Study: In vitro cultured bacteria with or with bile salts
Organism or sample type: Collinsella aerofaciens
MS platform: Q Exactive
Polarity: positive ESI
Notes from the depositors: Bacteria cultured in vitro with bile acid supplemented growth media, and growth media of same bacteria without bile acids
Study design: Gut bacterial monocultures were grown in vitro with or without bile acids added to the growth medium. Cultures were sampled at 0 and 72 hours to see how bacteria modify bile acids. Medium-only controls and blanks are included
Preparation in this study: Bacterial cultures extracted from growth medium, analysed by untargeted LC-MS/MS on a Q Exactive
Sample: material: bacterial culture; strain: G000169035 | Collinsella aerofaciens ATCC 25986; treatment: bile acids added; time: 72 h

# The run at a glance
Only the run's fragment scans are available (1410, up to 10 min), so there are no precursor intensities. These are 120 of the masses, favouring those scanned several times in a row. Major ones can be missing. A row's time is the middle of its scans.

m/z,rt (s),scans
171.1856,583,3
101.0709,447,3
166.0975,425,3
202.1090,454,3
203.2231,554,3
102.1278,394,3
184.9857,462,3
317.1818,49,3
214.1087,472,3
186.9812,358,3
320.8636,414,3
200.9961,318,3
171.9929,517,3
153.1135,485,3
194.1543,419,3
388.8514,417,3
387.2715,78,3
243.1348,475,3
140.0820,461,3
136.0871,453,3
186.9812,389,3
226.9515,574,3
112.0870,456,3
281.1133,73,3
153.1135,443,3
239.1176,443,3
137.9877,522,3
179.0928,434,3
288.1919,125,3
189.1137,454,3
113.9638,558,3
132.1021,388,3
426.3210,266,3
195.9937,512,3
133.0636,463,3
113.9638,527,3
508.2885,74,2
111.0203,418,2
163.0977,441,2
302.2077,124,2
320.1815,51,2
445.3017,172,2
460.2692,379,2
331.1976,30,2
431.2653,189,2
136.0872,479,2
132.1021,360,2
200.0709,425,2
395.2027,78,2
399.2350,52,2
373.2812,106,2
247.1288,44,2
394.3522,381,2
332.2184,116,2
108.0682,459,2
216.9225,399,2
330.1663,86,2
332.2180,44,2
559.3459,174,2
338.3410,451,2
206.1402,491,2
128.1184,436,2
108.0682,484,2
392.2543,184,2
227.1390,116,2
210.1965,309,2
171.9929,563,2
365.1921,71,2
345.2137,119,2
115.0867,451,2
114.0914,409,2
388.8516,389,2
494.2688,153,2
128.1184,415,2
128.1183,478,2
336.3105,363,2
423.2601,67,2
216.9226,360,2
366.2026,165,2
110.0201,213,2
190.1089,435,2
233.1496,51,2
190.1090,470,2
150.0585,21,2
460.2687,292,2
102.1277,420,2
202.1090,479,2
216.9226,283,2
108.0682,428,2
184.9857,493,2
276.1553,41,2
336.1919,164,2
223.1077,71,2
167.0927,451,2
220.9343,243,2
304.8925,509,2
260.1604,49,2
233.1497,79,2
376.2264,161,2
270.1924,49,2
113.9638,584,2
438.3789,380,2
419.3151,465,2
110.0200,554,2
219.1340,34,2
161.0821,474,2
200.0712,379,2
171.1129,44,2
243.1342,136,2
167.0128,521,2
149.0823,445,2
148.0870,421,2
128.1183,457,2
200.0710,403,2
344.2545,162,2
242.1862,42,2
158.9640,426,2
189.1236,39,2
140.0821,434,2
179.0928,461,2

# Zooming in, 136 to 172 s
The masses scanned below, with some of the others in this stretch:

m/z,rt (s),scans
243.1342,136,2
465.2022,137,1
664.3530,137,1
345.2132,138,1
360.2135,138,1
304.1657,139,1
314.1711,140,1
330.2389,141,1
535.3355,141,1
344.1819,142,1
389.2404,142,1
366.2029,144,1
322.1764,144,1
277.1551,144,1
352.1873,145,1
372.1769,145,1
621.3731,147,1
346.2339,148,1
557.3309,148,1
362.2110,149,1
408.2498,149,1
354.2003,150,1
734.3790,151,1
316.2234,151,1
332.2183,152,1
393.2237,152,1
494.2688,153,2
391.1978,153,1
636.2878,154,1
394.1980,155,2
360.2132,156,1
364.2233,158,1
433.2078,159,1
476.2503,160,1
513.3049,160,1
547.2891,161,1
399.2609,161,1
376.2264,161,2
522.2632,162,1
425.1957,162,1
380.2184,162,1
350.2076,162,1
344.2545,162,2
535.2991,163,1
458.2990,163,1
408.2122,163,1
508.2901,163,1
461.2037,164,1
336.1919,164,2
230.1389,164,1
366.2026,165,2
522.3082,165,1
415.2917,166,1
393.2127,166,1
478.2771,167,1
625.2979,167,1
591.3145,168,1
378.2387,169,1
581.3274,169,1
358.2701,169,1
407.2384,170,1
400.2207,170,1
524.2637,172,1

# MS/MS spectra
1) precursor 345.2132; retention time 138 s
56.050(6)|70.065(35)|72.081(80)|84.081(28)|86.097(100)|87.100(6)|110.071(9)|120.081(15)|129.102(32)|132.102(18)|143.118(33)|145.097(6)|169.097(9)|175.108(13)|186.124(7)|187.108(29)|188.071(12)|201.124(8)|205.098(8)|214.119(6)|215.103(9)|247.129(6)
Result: Ion C15H29N4O5+, likely [M+H]+ of C15H28N4O5; structure open.
Fragment ions:
56.050 C3H6N+
70.065 C4H8N+
72.081 C4H10N+
84.081 C5H10N+
86.097 C5H12N+
110.071 C5H8N3+
120.081 C8H10N+
129.102 C6H13N2O+
132.102 C6H14NO2+
143.118 C7H15N2O+
145.097 C6H13N2O2+
169.097 C8H13N2O2+ (loss of C7H16N2O3)
175.108 C7H15N2O3+ (loss of C8H14N2O2)
186.124 C8H16N3O2+ (loss of C7H13NO3)
187.108 C8H15N2O3+ (loss of C7H14N2O2)
188.071 C11H10NO2+
201.124 C9H17N2O3+ (loss of C6H12N2O2)
214.119 C9H16N3O3+ (loss of C6H13NO2)
215.103 C9H15N2O4+ (loss of C6H14N2O)
247.129 C10H19N2O5+ (loss of C5H10N2)
Chance of each structure for C15H28N4O5 [M+H]+:
Val-Asn-Ile, CCC(C)C(NC(=O)C(CC(N)=O)NC(=O)C(N)C(C)C)C(=O)O: 0.15
not listed: 0.85

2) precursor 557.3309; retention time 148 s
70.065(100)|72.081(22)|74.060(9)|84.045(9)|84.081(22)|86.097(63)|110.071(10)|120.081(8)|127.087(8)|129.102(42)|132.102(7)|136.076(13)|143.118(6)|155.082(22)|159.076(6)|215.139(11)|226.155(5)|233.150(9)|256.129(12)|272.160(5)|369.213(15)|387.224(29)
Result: Best ion formula, uncertain: C25H45N6O8+. This scan alone may not settle the call.
Fragment ions:
70.065 C4H8N+
72.081 C4H10N+
74.060 C3H8NO+
84.045 C4H6NO+
84.081 C5H10N+
86.097 C5H12N+
110.071 C5H8N3+
120.081 C8H10N+
127.087 C6H11N2O+
129.102 C6H13N2O+
132.102 C6H14NO2+
136.076 C8H10NO+
143.118 C7H15N2O+
155.082 C7H11N2O2+
159.076 C6H11N2O3+
215.139 C10H19N2O3+
226.155 C11H20N3O2+
233.150 C10H21N2O4+
256.129 C11H18N3O4+
272.160 C12H22N3O4+
369.213 C17H29N4O5+ (loss of C8H16N2O3)
387.224 C17H31N4O6+ (loss of C8H14N2O2)

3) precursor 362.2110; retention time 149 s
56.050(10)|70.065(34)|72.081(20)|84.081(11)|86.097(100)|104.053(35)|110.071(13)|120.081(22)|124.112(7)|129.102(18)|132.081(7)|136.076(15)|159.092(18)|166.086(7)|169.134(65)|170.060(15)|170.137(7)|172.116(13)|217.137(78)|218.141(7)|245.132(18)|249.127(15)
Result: Tentatively Leu-Val-Met, CSCCC(NC(=O)C(NC(=O)C(N)CC(C)C)C(C)C)C(=O)O or a related isomer (C16H31N3O4S, [M+H]+). Likely class: Carboxylic acids and derivatives.
Fragment ions:
56.050 C3H6N+
70.065 C4H8N+
72.081 C4H10N+
84.081 C5H10N+
86.097 C5H12N+
104.053 C4H10NS+
110.071 C5H8N3+
120.081 C8H10N+
124.112 C8H14N+
129.102 C6H13N2O+
132.081 C9H10N+
136.076 C8H10NO+
159.092 C10H11N2+
166.086 C9H12NO2+
169.134 C9H17N2O+ (loss of C7H15NO3S)
172.116 C9H18NS+ (loss of C7H14N2O4)
217.137 C10H21N2OS+ (loss of C6H11NO3)
245.132 C11H21N2O2S+ (loss of C5H11NO2)
249.127 C10H21N2O3S+ (loss of C6H11NO)

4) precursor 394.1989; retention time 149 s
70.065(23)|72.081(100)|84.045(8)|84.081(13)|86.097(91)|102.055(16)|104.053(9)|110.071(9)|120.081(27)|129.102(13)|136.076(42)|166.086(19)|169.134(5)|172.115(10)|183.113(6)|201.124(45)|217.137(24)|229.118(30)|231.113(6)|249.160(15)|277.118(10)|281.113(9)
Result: Tentatively Glu-Val-Phe, CC(C)C(NC(=O)C(N)CCC(=O)O)C(=O)NC(Cc1ccccc1)C(=O)O or a related isomer (C19H27N3O6, [M+H]+).
Fragment ions:
70.065 C4H8N+
72.081 C4H10N+
84.045 C4H6NO+
84.081 C5H10N+
86.097 C5H12N+
102.055 C4H8NO2+
110.071 C5H8N3+
120.081 C8H10N+
129.102 C6H13N2O+
136.076 C8H10NO+
166.086 C9H12NO2+
169.134 C9H17N2O+
183.113 C9H15N2O2+
201.124 C9H17N2O3+ (loss of C10H11NO3)
229.118 C10H17N2O4+ (loss of C9H11NO2)
231.113 C13H15N2O2+ (loss of C6H13NO4)
249.160 C14H21N2O2+ (loss of C5H7NO4)
277.118 C14H17N2O4+ (loss of C5H11NO2)
281.113 C13H17N2O5+ (loss of C6H11NO)

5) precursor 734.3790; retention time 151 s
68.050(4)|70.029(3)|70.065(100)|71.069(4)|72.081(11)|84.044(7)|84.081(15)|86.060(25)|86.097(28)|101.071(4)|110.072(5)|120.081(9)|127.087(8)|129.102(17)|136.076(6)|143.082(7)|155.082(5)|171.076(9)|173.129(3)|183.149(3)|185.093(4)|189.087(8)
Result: Fragments with one fitting formula: 171.076 C7H11N2O3+, 155.082 C7H11N2O2+, 143.082 C6H11N2O2+, 136.076 C8H10NO+, 129.102 C6H13N2O+, 127.087 C6H11N2O+, 120.081 C8H10N+, 86.097 C5H12N+, 86.060 C4H8NO+, 84.081 C5H10N+, 84.044 C4H6NO+, 72.081 C4H10N+, 70.065 C4H8N+. Commonly read as 86.097 (leucine or isoleucine immonium), 70.065 (proline immonium), though other structures fit.

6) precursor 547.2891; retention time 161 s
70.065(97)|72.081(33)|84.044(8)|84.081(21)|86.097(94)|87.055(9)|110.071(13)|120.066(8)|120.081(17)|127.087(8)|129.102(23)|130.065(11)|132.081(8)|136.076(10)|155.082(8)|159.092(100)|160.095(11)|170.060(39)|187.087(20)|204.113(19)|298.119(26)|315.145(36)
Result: Best ion formula, uncertain: C26H39N6O7+.
Fragment ions:
70.065 C4H8N+
72.081 C4H10N+
84.044 C4H6NO+
84.081 C5H10N+
86.097 C5H12N+
87.055 C3H7N2O+
110.071 C5H8N3+
120.066 C4H10NO3+
120.081 C8H10N+
127.087 C6H11N2O+
129.102 C6H13N2O+
130.065 C9H8N+
132.081 C9H10N+
136.076 C8H10NO+
155.082 C7H11N2O2+
159.092 C10H11N2+
170.060 C11H8NO+
187.087 C11H11N2O+
204.113 C11H14N3O+
298.119 C16H16N3O3+

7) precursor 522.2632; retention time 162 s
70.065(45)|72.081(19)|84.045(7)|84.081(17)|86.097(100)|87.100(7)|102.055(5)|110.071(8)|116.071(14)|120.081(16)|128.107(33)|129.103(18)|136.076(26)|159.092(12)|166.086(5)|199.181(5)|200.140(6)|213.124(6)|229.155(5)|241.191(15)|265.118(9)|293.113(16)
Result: Best ion formula, uncertain: C25H37N4O8+. The selected precursor is its M+1 isotope peak.

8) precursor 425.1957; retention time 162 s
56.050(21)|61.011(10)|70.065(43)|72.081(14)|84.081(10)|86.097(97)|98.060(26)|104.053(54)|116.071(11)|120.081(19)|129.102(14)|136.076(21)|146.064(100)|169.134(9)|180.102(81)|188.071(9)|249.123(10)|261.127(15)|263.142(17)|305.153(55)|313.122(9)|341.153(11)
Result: Best ion formula, uncertain: C17H33N2O8S+. This scan alone may not settle the call.
Fragment ions:
56.050 C3H6N+
61.011 C2H5S+
70.065 C4H8N+
72.081 C4H10N+
84.081 C5H10N+
86.097 C5H12N+
98.060 C5H8NO+
104.053 C4H10NS+
116.071 C5H10NO2+
120.081 C8H10N+
129.102 C6H13N2O+
136.076 C8H10NO+
146.064 C6H12NOS+
169.134 C9H17N2O+
180.102 C10H14NO2+
188.071 C11H10NO2+
261.127 C11H21N2O3S+ (loss of C6H12O5)
263.142 C11H23N2O3S+ (loss of C6H10O5)
305.153 C13H25N2O4S+ (loss of C4H8O4)
313.122 C14H21N2O4S+
341.153 C16H25N2O4S+

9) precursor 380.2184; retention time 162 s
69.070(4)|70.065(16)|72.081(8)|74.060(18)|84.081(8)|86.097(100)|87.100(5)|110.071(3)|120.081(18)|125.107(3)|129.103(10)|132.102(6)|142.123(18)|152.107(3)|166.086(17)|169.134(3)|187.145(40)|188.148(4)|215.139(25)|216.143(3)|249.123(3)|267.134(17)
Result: Tentatively Ile-Thr-Phe, CCC(C)C(N)C(=O)NC(C(=O)NC(Cc1ccccc1)C(=O)O)C(C)O or a related isomer (C19H29N3O5, [M+H]+). Likely class: Polypeptides.
Fragment ions:
69.070 C5H9+
70.065 C4H8N+
72.081 C4H10N+
74.060 C3H8NO+
84.081 C5H10N+
86.097 C5H12N+
120.081 C8H10N+
129.103 C6H13N2O+
132.102 C6H14NO2+
142.123 C8H16NO+
166.086 C9H12NO2+
187.145 C9H19N2O2+ (loss of C10H11NO3)
215.139 C10H19N2O3+ (loss of C9H11NO2)
267.134 C13H19N2O4+ (loss of C6H11NO)

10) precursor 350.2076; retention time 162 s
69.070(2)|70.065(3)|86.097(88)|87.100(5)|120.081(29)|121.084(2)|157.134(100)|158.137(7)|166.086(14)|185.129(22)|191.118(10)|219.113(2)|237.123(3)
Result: Likely Ile-Ala-Phe, CCC(C)C(N)C(=O)NC(C)C(=O)NC(Cc1ccccc1)C(=O)O or a close isomer (C18H27N3O4, [M+H]+). Likely class: Polypeptides.
Fragment ions:
86.097 C5H12N+
120.081 C8H10N+
157.134 C8H17N2O+ (loss of C10H11NO3)
166.086 C9H12NO2+ (loss of C9H16N2O2)
185.129 C9H17N2O2+ (loss of C9H11NO2)
191.118 C11H15N2O+ (loss of C7H13NO3)

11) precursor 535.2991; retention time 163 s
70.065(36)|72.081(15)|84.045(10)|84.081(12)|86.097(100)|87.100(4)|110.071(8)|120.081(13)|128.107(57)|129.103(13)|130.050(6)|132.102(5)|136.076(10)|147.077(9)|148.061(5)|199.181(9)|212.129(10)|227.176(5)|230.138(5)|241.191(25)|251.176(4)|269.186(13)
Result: Fragments with one fitting formula: 147.077 C5H11N2O3+, 136.076 C8H10NO+, 130.050 C5H8NO3+, 129.103 C6H13N2O+, 128.107 C7H14NO+, 120.081 C8H10N+, 110.071 C5H8N3+, 86.097 C5H12N+, 84.081 C5H10N+, 84.045 C4H6NO+, 72.081 C4H10N+, 70.065 C4H8N+. Commonly read as 86.097 (leucine or isoleucine immonium), 70.065 (proline immonium), though other structures fit.

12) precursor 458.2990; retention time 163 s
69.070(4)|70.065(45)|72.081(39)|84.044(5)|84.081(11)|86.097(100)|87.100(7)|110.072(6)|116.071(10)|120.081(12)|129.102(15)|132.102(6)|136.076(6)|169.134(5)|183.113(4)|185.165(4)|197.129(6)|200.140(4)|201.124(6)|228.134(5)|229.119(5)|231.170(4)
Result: Fragments with one fitting formula: 169.134 C9H17N2O+, 136.076 C8H10NO+, 132.102 C6H14NO2+, 129.102 C6H13N2O+, 120.081 C8H10N+, 116.071 C5H10NO2+, 86.097 C5H12N+, 84.081 C5H10N+, 72.081 C4H10N+, 70.065 C4H8N+. Commonly read as 86.097 (leucine or isoleucine immonium), 70.065 (proline immonium), though other structures fit.

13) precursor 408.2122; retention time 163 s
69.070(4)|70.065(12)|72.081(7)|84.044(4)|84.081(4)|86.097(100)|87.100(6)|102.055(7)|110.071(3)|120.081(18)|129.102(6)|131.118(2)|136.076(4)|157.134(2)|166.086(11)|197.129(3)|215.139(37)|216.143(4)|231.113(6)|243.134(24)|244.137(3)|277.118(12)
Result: Tentatively Ile-Glu-Phe, CCC(C)C(N)C(=O)NC(CCC(=O)O)C(=O)NC(Cc1ccccc1)C(=O)O or a related isomer (C20H29N3O6, [M+H]+).
Fragment ions:
69.070 C5H9+
70.065 C4H8N+
72.081 C4H10N+
84.081 C5H10N+
86.097 C5H12N+
102.055 C4H8NO2+
120.081 C8H10N+
129.102 C6H13N2O+
136.076 C8H10NO+
166.086 C9H12NO2+
215.139 C10H19N2O3+ (loss of C10H11NO3)
231.113 C13H15N2O2+ (loss of C7H15NO4)
243.134 C11H19N2O4+ (loss of C9H11NO2)
277.118 C14H17N2O4+ (loss of C6H13NO2)
Chance of each structure for C20H29N3O6 [M+H]+:
Ile-Glu-Phe, CCC(C)C(N)C(=O)NC(CCC(=O)O)C(=O)NC(Cc1ccccc1)C(=O)O: 0.34
Leu-Glu-Phe, CC(C)CC(N)C(=O)NC(CCC(=O)O)C(=O)NC(Cc1ccccc1)C(=O)O: 0.09
Glu-Ile-Phe, CCC(C)C(NC(=O)C(N)CCC(=O)O)C(=O)NC(Cc1ccccc1)C(=O)O: 0.04
not listed: 0.53

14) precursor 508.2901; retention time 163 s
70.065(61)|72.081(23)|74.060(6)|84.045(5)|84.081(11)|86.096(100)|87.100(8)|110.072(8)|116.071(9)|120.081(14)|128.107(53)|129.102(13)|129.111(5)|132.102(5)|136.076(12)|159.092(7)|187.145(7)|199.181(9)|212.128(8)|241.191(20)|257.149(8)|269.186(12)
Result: Fragments with one fitting formula: 159.092 C10H11N2+, 136.076 C8H10NO+, 132.102 C6H14NO2+, 129.102 C6H13N2O+, 128.107 C7H14NO+, 120.081 C8H10N+, 116.071 C5H10NO2+, 110.072 C5H8N3+, 86.096 C5H12N+, 84.081 C5H10N+, 84.045 C4H6NO+, 74.060 C3H8NO+, 72.081 C4H10N+, 70.065 C4H8N+. Commonly read as 86.096 (leucine or isoleucine immonium), 70.065 (proline immonium), though other structures fit.

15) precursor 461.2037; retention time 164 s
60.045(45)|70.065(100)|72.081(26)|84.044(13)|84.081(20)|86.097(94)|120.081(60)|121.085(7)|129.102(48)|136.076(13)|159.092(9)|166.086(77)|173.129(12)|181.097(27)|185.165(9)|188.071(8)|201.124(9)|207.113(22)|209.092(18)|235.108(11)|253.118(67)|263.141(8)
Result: Ion C22H29N4O7+, likely [M+H]+ of C22H28N4O7; structure open.
Fragment ions:
60.045 C2H6NO+
70.065 C4H8N+
72.081 C4H10N+
84.044 C4H6NO+
84.081 C5H10N+
86.097 C5H12N+
120.081 C8H10N+
129.102 C6H13N2O+
136.076 C8H10NO+
159.092 C10H11N2+
166.086 C9H12NO2+
173.129 C8H17N2O2+
181.097 C9H13N2O2+
185.165 C10H21N2O+
188.071 C11H10NO2+
201.124 C9H17N2O3+
207.113 C11H15N2O2+
209.092 C10H13N2O3+
235.108 C12H15N2O3+
253.118 C12H17N2O4+

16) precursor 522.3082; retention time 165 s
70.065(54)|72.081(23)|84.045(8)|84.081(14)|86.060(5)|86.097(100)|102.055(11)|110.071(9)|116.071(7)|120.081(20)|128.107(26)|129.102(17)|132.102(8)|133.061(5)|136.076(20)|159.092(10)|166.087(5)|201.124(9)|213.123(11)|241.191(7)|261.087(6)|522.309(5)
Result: Fragments with one fitting formula: 159.092 C10H11N2+, 136.076 C8H10NO+, 132.102 C6H14NO2+, 129.102 C6H13N2O+, 128.107 C7H14NO+, 120.081 C8H10N+, 116.071 C5H10NO2+, 110.071 C5H8N3+, 102.055 C4H8NO2+, 86.097 C5H12N+, 84.081 C5H10N+, 84.045 C4H6NO+, 72.081 C4H10N+, 70.065 C4H8N+. Commonly read as 136.076 (tyrosine immonium), 120.081 (phenylalanine immonium), 86.097 (leucine or isoleucine immonium), though other structures fit.

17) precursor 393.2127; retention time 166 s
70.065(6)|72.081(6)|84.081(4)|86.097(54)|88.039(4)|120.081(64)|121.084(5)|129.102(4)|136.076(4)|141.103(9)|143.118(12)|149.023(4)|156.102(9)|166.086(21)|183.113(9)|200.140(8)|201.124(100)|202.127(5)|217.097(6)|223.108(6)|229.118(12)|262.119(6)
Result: Tentatively Asn-Ile-Phe, CCC(C)C(NC(=O)C(N)CC(N)=O)C(=O)NC(Cc1ccccc1)C(=O)O or a related isomer (C19H28N4O5, [M+H]+).
Fragment ions:
70.065 C4H8N+
72.081 C4H10N+
86.097 C5H12N+
120.081 C8H10N+
141.103 C7H13N2O+
143.118 C7H15N2O+
149.023 C8H5O3+
156.102 C8H14NO2+
166.086 C9H12NO2+
183.113 C9H15N2O2+
200.140 C9H18N3O2+ (loss of C10H11NO3)
201.124 C9H17N2O3+ (loss of C10H12N2O2)
217.097 C12H13N2O2+ (loss of C7H16N2O3)
223.108 C11H15N2O3+ (loss of C8H14N2O2)
229.118 C10H17N2O4+ (loss of C9H12N2O)
262.119 C13H16N3O3+ (loss of C6H13NO2)

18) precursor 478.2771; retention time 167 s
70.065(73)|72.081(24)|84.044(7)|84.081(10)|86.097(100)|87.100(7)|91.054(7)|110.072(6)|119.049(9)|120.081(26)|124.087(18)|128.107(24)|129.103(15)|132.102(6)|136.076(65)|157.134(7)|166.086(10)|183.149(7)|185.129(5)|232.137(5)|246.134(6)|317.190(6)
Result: Best ion formula, uncertain: C21H40N3O9+. The call may need more than this one scan.
Fragment ions:
70.065 C4H8N+
72.081 C4H10N+
84.044 C4H6NO+
84.081 C5H10N+
86.097 C5H12N+
91.054 C7H7+
110.072 C5H8N3+
119.049 C8H7O+
120.081 C8H10N+
124.087 C6H10N3+
128.107 C7H14NO+
129.103 C6H13N2O+
132.102 C6H14NO2+
136.076 C8H10NO+
157.134 C8H17N2O+
166.086 C9H12NO2+
183.149 C10H19N2O+
185.129 C9H17N2O2+
246.134 C11H20NO5+

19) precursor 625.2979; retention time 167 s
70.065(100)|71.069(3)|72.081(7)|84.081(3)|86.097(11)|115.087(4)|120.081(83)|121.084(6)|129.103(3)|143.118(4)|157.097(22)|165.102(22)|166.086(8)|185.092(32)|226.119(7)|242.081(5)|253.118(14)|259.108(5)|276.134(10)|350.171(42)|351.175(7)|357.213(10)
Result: Tentatively NC(=O)CCC(NC(=O)C(N)Cc1ccccc1)C(=O)N1CCCC1C(=O)NC(CO)C(=O)NC(Cc1ccccc1)C(=O)O or a related isomer (C31H40N6O8, [M+H]+). Likely class: Carboxylic acids and derivatives.
Fragment ions:
70.065 C4H8N+
72.081 C4H10N+
86.097 C5H12N+
115.087 C5H11N2O+
120.081 C8H10N+
143.118 C7H15N2O+
157.097 C7H13N2O2+
165.102 C9H13N2O+
166.086 C9H12NO2+
185.092 C8H13N2O3+
226.119 C10H16N3O3+
242.081 C14H12NO3+
253.118 C12H17N2O4+
259.108 C14H15N2O3+
276.134 C14H18N3O3+
350.171 C17H24N3O5+
357.213 C16H29N4O5+

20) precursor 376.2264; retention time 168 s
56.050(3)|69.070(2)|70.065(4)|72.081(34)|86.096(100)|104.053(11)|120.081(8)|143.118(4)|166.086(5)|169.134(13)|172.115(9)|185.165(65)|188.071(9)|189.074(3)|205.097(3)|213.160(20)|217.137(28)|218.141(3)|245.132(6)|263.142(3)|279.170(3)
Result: Candidate ion formulas, none certain: C17H34N3O4S+ 0.55. The first would be C17H33N3O4S as [M+H]+. If C17H34N3O4S+: fragment formulas: 245.132 C11H21N2O2S+, 217.137 C10H21N2OS+, 213.160 C11H21N2O2+, 188.071 C11H10NO2+, 185.165 C10H21N2O+, 172.115 C9H18NS+, 169.134 C9H17N2O+, 166.086 C9H12NO2+, 143.118 C7H15N2O+, 120.081 C8H10N+, 104.053 C4H10NS+, 86.096 C5H12N+, 72.081 C4H10N+, 70.065 C4H8N+. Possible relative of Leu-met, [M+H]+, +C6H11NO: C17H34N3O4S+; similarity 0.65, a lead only.

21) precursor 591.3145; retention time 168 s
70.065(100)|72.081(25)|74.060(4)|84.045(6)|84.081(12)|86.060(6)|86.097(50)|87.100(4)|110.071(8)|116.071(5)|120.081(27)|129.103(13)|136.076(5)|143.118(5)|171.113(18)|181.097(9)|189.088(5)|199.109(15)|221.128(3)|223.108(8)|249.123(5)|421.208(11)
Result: Fragments with one fitting formula: 171.113 C8H15N2O2+, 143.118 C7H15N2O+, 136.076 C8H10NO+, 129.103 C6H13N2O+, 120.081 C8H10N+, 110.071 C5H8N3+, 86.097 C5H12N+, 86.060 C4H8NO+, 84.081 C5H10N+, 84.045 C4H6NO+, 72.081 C4H10N+, 70.065 C4H8N+. Commonly read as 120.081 (phenylalanine immonium), 86.097 (leucine or isoleucine immonium), 70.065 (proline immonium), though other structures fit.

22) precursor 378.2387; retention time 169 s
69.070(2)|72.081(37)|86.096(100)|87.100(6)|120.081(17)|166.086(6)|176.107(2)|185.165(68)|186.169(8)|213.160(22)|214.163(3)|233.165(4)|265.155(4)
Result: Ion C20H32N3O4+, likely [M+H]+ of C20H31N3O4; structure open. Likely class: Polypeptides.
Fragment ions:
72.081 C4H10N+
86.096 C5H12N+
120.081 C8H10N+
166.086 C9H12NO2+
185.165 C10H21N2O+ (loss of C10H11NO3)
213.160 C11H21N2O2+ (loss of C9H11NO2)
233.165 C14H21N2O+ (loss of C6H11NO3)
Chance of each structure for C20H31N3O4 [M+H]+:
Val-Leu-Phe, CC(C)CC(NC(=O)C(N)C(C)C)C(=O)NC(Cc1ccccc1)C(=O)O: 0.19
Val-Ile-Phe, CCC(C)C(NC(=O)C(N)C(C)C)C(=O)NC(Cc1ccccc1)C(=O)O: 0.08
not listed: 0.73

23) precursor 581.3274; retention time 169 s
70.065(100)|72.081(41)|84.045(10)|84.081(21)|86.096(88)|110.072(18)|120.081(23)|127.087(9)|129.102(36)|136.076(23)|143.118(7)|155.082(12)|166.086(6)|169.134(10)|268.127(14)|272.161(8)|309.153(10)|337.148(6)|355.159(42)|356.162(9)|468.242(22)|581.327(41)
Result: Ion C25H46N6NaO8+, likely [M+Na]+ of C25H46N6O8; structure open. Another ion of the same compound would help confirm this.
Fragment ions:
70.065 C4H8N+
72.081 C4H10N+
84.045 C4H6NO+
84.081 C5H10N+
86.096 C5H12N+
110.072 C5H8N3+
120.081 C8H10N+
127.087 C6H11N2O+
129.102 C6H13N2O+
136.076 C8H10NO+
143.118 C7H15N2O+
155.082 C7H11N2O2+
166.086 C9H12NO2+
169.134 C9H17N2O+
272.161 C12H22N3O4+
468.242 C19H35N5NaO7+ (loss of C6H11NO)
581.327 C25H46N6NaO8+ precursor

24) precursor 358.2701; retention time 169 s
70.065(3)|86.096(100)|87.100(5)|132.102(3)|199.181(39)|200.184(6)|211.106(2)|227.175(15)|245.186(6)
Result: Ion C18H36N3O4+, likely [M+H]+ of C18H35N3O4; structure open.
Fragment ions:
86.096 C5H12N+
199.181 C11H23N2O+ (loss of C7H13NO3)
227.175 C12H23N2O2+ (loss of C6H13NO2)
245.186 C12H25N2O3+ (loss of C6H11NO)
Chance of each structure for C18H35N3O4 [M+H]+:
Leu-leu-leu, CC(C)CC(N)C(=O)NC(CC(C)C)C(=O)NC(CC(C)C)C(=O)O: 0.15
Ile-Ile-Ile, CCC(C)C(N)C(=O)NC(C(=O)NC(C(=O)O)C(C)CC)C(C)CC: 0.04
not listed: 0.81

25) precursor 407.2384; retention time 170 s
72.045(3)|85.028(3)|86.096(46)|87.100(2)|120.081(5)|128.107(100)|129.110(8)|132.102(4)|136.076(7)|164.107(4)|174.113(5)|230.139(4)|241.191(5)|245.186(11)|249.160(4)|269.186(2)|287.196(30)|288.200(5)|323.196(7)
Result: Mass differences fit C6H10O5 to 245.186. Fragments with one fitting formula: 136.076 C8H10NO+, 128.107 C7H14NO+, 120.081 C8H10N+, 86.096 C5H12N+. Commonly read as 86.096 (leucine or isoleucine immonium), though other structures fit. Candidate ion formulas, none certain: C18H35N2O8+ 0.34.

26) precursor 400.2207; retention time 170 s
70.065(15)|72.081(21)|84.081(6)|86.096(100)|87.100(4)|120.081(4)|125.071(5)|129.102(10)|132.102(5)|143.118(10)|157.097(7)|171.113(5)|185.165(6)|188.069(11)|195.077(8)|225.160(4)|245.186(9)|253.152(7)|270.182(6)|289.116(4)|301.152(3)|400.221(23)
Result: Comes out with scan 22, and the two masses fit one molecule, C20H31N3O4, as [M+H]+ there and [M+Na]+ here. That would make the ion C20H31N3NaO4+.
Fragment ions:
70.065 C4H8N+
72.081 C4H10N+
84.081 C5H10N+
86.096 C5H12N+
125.071 C6H9N2O+
129.102 C6H13N2O+
132.102 C6H14NO2+
143.118 C7H15N2O+
157.097 C7H13N2O2+
171.113 C8H15N2O2+
185.165 C10H21N2O+
188.069 C9H11NNaO2+
195.077 C9H11N2O3+
225.160 C12H21N2O2+ (loss of C8H10NNaO2)
245.186 C12H25N2O3+ (loss of C8H6NNaO)
253.152 C11H22N2NaO3+ (loss of C9H9NO)
270.182 C13H24N3O3+ (loss of C7H7NaO)
400.221 C20H31N3NaO4+ precursor

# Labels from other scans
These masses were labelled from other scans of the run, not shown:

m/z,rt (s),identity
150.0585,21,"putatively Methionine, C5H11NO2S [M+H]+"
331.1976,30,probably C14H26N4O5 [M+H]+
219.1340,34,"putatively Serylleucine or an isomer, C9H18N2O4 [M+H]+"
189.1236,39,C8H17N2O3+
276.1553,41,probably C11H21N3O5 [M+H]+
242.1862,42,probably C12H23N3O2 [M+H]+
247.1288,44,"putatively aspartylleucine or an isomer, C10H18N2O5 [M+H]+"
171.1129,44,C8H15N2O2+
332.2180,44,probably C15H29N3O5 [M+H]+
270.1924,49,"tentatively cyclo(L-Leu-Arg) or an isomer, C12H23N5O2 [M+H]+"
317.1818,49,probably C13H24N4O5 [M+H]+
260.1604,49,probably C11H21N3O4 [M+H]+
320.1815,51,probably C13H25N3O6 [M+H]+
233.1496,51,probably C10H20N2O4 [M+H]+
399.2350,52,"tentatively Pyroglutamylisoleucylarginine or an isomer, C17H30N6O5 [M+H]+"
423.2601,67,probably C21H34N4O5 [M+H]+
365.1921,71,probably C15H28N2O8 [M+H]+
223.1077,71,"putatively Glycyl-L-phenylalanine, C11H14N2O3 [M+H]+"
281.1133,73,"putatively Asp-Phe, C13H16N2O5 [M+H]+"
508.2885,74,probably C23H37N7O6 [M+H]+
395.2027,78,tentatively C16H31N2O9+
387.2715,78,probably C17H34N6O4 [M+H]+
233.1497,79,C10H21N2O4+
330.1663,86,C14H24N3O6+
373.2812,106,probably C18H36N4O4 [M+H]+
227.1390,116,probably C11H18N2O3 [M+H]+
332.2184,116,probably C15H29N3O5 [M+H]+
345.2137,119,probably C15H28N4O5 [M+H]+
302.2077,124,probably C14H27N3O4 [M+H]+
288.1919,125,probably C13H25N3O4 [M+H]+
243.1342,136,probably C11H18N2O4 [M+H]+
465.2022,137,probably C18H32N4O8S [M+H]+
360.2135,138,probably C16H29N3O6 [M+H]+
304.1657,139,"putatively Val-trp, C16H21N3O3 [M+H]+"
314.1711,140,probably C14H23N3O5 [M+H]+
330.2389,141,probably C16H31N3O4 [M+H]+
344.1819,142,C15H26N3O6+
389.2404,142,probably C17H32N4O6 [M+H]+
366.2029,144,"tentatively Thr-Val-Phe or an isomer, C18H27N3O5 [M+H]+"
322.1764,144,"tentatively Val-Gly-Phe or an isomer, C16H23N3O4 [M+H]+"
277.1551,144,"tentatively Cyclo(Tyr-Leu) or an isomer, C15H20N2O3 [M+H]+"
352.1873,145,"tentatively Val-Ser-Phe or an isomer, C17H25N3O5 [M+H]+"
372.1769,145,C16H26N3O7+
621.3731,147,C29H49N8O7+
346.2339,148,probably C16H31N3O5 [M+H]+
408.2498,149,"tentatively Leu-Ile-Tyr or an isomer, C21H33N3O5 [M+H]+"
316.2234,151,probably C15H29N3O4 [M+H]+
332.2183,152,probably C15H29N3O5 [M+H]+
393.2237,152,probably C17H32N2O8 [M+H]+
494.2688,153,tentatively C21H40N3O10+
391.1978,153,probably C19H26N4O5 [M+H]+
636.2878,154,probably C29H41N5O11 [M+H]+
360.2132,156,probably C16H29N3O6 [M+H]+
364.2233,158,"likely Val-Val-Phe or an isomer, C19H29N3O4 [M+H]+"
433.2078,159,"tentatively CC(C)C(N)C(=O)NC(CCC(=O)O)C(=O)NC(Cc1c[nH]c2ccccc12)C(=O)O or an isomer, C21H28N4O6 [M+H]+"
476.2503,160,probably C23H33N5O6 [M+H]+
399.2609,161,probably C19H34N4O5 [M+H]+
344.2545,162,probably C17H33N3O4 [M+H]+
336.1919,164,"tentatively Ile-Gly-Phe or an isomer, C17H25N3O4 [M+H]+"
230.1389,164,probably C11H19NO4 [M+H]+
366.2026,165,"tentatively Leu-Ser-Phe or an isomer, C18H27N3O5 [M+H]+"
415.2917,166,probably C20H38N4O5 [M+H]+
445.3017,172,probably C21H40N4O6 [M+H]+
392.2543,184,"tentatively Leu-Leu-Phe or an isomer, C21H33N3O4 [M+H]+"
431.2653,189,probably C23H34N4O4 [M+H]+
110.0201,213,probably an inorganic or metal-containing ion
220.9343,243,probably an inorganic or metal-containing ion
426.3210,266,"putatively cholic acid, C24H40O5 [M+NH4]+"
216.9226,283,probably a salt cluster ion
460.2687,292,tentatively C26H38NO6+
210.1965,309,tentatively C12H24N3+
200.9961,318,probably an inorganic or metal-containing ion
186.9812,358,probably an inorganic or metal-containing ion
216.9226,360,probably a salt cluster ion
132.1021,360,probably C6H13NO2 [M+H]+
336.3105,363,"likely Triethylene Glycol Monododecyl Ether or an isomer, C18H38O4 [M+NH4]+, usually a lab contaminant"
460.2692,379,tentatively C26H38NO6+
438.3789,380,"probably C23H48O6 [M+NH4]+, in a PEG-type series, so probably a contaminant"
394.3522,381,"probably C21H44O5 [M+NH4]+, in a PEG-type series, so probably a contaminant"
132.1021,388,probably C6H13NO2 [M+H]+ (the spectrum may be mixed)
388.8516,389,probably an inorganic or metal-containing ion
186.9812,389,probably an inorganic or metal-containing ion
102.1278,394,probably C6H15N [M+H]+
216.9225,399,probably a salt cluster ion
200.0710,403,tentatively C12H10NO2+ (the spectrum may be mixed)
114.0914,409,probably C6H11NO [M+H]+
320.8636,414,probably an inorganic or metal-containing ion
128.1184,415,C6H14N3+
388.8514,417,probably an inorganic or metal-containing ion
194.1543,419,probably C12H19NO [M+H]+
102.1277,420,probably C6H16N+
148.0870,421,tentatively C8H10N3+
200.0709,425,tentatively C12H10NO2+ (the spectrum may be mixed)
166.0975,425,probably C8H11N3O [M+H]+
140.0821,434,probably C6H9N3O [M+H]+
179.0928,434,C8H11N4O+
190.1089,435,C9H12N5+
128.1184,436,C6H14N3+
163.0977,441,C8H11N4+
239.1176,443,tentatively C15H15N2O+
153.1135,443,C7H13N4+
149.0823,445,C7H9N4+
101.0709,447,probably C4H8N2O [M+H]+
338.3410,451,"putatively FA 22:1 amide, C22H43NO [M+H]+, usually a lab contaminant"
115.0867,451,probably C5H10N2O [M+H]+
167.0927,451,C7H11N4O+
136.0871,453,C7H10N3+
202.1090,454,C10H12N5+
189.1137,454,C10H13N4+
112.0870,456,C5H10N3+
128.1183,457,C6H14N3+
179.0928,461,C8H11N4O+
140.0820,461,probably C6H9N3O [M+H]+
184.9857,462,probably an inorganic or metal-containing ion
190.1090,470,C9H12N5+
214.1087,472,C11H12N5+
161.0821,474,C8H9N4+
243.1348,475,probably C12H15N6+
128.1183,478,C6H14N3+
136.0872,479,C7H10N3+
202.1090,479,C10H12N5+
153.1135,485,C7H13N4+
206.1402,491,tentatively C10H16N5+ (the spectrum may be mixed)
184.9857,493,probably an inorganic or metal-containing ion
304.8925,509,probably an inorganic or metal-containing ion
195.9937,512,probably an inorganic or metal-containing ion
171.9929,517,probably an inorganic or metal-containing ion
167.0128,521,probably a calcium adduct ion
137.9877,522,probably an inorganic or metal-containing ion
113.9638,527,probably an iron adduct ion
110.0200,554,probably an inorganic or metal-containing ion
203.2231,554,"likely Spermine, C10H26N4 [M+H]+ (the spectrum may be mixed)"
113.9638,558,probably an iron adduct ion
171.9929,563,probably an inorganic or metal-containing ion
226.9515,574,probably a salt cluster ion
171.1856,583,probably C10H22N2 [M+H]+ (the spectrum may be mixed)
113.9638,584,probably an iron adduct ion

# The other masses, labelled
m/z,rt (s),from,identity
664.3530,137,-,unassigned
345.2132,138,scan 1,probably C15H28N4O5 [M+H]+
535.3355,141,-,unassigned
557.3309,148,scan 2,tentatively C25H45N6O8+
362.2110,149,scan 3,"tentatively Leu-Val-Met or an isomer, C16H31N3O4S [M+H]+"
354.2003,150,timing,probably [M+Na]+ of the molecule that gives 332.2183 (C15H29N3O5)
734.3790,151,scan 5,unassigned
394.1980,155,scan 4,"tentatively Glu-Val-Phe or an isomer, C19H27N3O6 [M+H]+"
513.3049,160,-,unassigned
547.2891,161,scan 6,tentatively C26H39N6O7+
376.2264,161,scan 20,unassigned
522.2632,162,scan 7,perhaps an isotope peak of C25H37N4O8+
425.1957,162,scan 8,tentatively C17H33N2O8S+
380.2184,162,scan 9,"tentatively Ile-Thr-Phe or an isomer, C19H29N3O5 [M+H]+"
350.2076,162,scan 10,"likely Ile-Ala-Phe or an isomer, C18H27N3O4 [M+H]+"
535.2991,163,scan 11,unassigned
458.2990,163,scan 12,unassigned
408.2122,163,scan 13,"tentatively Ile-Glu-Phe or an isomer, C20H29N3O6 [M+H]+"
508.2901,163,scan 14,unassigned
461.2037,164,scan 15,probably C22H28N4O7 [M+H]+
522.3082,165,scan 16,unassigned
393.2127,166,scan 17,"tentatively Asn-Ile-Phe or an isomer, C19H28N4O5 [M+H]+"
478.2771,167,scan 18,tentatively C21H40N3O9+
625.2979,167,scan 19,"tentatively NC(=O)CCC(NC(=O)C(N)Cc1ccccc1)C(=O)N1CCCC1C(=O)NC(CO)C(=O)NC(Cc1ccccc1)C(=O)O or an isomer, C31H40N6O8 [M+H]+"
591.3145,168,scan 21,unassigned
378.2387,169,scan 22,probably C20H31N3O4 [M+H]+
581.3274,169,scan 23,probably C25H46N6O8 [M+Na]+
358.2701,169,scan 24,probably C18H35N3O4 [M+H]+
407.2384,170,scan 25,unassigned
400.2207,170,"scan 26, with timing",probably [M+Na]+ of the molecule that gives 378.2387 (C20H31N3O4)
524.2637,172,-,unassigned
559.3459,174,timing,probably [M+H]+ of the molecule that gives 581.3274 (C25H46N6O8)
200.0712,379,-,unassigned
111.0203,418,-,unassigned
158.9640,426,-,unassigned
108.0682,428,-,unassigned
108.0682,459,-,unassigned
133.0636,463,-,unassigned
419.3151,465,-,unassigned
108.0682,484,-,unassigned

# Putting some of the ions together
- At 152 s, 2 masses probably come from one molecule, C15H29N3O5: 332.2183 [M+H]+ and 354.2003 [M+Na]+.
- At 169 s, 2 masses probably come from one molecule, C20H31N3O4: 378.2387 [M+H]+ and 400.2207 [M+Na]+.
- At 169 s, 2 masses probably come from one molecule, C25H46N6O8: 581.3274 [M+Na]+ and 559.3459 [M+H]+.